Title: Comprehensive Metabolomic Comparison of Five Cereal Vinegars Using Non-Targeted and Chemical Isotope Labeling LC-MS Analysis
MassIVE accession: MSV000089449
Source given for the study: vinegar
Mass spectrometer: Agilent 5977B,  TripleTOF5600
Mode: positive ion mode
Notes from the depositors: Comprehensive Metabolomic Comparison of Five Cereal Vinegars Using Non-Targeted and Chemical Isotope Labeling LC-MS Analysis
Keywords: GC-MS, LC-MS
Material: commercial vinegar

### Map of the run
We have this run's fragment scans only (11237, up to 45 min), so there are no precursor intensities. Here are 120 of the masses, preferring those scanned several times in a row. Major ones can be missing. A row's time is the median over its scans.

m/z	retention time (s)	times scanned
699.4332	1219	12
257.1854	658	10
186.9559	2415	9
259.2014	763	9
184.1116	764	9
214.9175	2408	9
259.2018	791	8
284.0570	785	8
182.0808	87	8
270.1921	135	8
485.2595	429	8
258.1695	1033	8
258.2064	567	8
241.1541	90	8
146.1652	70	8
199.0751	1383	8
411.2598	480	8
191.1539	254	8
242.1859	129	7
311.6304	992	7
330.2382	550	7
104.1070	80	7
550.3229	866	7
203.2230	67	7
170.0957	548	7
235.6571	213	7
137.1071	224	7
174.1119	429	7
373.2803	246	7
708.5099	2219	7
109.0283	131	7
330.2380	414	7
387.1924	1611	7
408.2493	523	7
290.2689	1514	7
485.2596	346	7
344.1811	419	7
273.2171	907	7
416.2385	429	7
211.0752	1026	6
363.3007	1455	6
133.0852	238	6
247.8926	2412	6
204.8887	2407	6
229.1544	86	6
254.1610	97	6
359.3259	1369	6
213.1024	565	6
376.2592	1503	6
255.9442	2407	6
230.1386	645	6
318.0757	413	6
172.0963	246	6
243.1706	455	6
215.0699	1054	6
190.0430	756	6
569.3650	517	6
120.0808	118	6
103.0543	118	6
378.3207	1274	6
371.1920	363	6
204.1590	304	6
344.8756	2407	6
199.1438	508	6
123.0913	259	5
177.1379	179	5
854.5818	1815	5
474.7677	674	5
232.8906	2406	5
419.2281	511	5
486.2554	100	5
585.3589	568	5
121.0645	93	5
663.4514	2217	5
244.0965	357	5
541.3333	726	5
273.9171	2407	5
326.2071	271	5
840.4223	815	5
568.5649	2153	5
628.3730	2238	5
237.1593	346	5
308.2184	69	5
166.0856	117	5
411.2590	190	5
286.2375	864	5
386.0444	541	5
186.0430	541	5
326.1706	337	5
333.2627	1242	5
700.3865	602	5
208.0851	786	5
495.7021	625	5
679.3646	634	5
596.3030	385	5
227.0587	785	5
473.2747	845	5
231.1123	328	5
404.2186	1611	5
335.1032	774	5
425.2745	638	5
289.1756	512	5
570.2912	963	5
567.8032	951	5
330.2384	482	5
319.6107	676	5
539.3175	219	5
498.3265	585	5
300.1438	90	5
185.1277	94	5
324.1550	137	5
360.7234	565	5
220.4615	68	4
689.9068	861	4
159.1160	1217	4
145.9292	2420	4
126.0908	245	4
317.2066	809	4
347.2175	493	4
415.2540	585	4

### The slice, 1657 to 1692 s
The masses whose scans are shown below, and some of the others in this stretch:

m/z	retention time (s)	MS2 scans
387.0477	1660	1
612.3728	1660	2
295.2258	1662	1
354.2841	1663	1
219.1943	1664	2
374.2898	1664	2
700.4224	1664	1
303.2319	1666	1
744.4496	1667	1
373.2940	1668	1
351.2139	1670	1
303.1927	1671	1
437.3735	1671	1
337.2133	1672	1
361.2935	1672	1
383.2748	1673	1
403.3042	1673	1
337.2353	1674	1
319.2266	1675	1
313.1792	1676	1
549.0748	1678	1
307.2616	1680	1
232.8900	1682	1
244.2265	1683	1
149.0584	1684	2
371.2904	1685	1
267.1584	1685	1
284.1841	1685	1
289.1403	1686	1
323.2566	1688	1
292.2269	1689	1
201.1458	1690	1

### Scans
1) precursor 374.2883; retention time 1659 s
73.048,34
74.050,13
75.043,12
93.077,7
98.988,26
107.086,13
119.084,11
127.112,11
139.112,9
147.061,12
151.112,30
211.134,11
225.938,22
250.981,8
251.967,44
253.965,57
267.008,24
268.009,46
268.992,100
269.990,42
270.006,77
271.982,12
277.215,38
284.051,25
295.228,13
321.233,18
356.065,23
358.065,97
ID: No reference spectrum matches. No confident formula. Low-mass fragments fit 107.086 C8H11+.

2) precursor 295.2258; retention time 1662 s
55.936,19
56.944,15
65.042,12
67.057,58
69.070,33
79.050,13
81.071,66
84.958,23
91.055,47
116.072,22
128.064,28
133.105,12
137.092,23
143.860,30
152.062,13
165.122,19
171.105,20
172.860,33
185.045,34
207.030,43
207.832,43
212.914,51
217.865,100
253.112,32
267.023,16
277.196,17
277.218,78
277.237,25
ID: The ion is C18H31O3+. Some main peaks are unassigned, so the spectrum may be mixed.

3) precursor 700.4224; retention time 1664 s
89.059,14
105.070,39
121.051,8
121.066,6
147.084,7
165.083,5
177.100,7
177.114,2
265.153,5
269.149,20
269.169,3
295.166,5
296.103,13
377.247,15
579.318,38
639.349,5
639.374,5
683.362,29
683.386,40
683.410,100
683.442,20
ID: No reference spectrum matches. No confident formula. Low-mass fragments fit 105.070 C8H9+, 89.059 C4H9O2+.

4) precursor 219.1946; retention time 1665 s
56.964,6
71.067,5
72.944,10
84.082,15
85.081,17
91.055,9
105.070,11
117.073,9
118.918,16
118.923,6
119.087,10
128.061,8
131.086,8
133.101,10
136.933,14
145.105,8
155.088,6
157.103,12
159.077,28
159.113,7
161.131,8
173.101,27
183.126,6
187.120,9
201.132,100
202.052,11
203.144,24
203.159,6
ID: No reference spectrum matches. No confident formula.

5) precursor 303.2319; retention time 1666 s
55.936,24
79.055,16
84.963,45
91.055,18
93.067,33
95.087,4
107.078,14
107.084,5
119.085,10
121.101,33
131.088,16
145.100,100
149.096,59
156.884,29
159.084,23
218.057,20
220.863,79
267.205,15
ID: C20H31O2+; most likely C20H30O2 as [M+H]+. No structure assigned. Some main peaks are unassigned, so the spectrum may be mixed.

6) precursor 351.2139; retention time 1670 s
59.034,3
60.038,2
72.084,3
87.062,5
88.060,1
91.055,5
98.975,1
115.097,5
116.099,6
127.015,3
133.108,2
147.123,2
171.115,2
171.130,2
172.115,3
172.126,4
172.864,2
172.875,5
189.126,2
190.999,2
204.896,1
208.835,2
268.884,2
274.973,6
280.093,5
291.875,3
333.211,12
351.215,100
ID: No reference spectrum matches. No confident formula. Low-mass fragments fit 91.055 C7H7+. Often a marker: 91.055 (benzyl or tropylium); isomers are possible.

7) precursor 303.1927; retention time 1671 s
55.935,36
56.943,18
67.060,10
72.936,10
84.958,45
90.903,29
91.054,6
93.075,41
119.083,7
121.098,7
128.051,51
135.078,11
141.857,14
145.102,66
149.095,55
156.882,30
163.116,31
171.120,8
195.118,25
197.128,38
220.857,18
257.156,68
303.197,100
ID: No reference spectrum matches. No confident formula. Low-mass fragments fit 91.054 C7H7+.

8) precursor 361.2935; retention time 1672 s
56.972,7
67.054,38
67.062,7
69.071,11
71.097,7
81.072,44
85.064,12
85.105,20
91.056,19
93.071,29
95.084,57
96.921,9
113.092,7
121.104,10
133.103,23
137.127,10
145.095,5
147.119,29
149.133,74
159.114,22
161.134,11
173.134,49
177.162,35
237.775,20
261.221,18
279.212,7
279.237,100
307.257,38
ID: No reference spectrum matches. No confident formula. Low-mass fragments fit 173.134 C13H17+, 161.134 C12H17+, 149.133 C11H17+, 93.071 C7H9+, 69.071 C5H9+, 67.054 C5H7+.

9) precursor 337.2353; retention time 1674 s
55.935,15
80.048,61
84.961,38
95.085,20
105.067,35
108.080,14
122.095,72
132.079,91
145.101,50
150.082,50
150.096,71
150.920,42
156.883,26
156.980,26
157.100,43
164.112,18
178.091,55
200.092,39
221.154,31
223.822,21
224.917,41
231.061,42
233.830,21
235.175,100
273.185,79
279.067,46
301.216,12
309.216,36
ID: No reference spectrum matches. No confident formula. Neutral losses: 2 H2O to 301.216. Low-mass fragments fit 145.101 C11H13+, 108.080 C7H10N+, 95.085 C7H11+.

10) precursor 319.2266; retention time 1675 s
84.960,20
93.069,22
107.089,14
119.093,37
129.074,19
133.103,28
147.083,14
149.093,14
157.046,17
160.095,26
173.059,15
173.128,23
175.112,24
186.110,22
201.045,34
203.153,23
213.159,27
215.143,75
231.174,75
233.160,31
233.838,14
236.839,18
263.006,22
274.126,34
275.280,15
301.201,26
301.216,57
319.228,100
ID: The ion is C20H31O3+.

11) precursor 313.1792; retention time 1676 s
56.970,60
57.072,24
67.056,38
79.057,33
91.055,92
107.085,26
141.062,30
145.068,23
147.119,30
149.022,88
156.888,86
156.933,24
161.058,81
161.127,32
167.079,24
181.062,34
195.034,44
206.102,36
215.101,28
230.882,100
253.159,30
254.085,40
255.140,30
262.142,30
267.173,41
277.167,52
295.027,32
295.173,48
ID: The ion is C20H25O3+. Some main peaks are unassigned, so the spectrum may be mixed.

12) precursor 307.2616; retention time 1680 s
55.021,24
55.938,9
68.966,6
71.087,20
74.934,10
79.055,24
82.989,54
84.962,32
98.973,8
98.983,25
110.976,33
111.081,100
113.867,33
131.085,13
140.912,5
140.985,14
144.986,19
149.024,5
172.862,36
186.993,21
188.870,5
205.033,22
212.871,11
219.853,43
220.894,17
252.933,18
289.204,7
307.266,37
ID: Best ion formula, uncertain: C20H35O2+. Some main peaks are unassigned, so the spectrum may be mixed.

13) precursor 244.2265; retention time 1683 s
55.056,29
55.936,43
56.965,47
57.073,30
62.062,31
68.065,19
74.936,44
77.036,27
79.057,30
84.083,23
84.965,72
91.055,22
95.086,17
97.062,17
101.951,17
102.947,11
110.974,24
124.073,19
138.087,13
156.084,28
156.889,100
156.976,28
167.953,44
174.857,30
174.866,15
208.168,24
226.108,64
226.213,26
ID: Best ion formula, uncertain: C14H30NO2+. Some main peaks are unassigned, so the spectrum may be mixed.

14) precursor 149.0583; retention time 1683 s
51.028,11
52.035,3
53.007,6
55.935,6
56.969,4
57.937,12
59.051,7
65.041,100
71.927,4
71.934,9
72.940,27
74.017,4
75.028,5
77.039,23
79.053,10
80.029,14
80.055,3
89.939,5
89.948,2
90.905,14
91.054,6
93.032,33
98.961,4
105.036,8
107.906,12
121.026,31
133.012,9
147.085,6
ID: Best ion formula, uncertain: C9H9O2+. This scan alone may not settle the call. Some main peaks are unassigned, so the spectrum may be mixed.

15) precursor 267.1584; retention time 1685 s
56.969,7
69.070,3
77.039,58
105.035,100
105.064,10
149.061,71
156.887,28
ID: The ion is C15H23O4+. This ion alone may not settle the call.

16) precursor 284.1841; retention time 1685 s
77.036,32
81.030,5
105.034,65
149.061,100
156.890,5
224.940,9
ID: The ion is C15H26NO4+. (p = 0.98).
Fragment ions: 149.061 C9H9O2+ | 105.034 C7H5O+

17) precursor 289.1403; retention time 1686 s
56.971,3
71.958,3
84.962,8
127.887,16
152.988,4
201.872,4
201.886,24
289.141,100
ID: The ion is C15H22NaO4+. This ion alone may not settle the call.

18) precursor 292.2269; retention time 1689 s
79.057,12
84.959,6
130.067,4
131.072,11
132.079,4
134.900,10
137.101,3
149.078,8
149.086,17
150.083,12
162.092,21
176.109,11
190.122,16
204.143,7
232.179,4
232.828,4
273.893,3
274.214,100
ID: The ion is C18H30NO2+. This scan alone may not settle the call.

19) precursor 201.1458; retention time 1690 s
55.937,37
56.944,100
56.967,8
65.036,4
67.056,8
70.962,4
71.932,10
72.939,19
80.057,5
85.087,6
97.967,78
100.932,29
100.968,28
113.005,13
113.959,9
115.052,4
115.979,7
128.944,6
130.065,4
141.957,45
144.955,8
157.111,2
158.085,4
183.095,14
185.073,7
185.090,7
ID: Likely inorganic or metal-containing ion. (p = 0.80)

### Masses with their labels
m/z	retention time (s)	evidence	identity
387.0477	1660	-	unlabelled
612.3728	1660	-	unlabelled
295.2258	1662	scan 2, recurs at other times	probably C18H31O3+ (the spectrum may be mixed) (perhaps background, or a peak's tail)
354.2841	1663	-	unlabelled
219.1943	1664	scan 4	unlabelled
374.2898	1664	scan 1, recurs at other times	unlabelled (perhaps background, or a peak's tail)
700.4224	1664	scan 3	unlabelled
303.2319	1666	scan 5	probably C20H30O2 [M+H]+ (the spectrum may be mixed)
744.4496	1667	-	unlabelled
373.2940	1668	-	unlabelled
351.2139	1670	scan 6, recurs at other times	unlabelled (perhaps background, or a peak's tail)
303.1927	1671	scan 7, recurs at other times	unlabelled (perhaps background, or a peak's tail)
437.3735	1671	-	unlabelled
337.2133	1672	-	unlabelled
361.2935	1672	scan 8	unlabelled
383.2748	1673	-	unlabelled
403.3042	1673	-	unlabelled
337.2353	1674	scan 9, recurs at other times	unlabelled (perhaps background, or a peak's tail)
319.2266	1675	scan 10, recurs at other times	probably C20H31O3+ (perhaps background, or a peak's tail)
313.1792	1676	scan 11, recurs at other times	probably C20H25O3+ (the spectrum may be mixed) (perhaps background, or a peak's tail)
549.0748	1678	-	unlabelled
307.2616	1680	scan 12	tentatively C20H35O2+ (the spectrum may be mixed)
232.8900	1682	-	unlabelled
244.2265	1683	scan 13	tentatively C14H30NO2+ (the spectrum may be mixed)
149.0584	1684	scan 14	tentatively C9H9O2+ (the spectrum may be mixed)
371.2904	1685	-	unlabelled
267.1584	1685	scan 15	probably C15H23O4+
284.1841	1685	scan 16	C15H26NO4+
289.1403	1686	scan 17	probably C15H22NaO4+
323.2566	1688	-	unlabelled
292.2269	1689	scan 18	probably C18H30NO2+
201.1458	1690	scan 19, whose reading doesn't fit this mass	unlabelled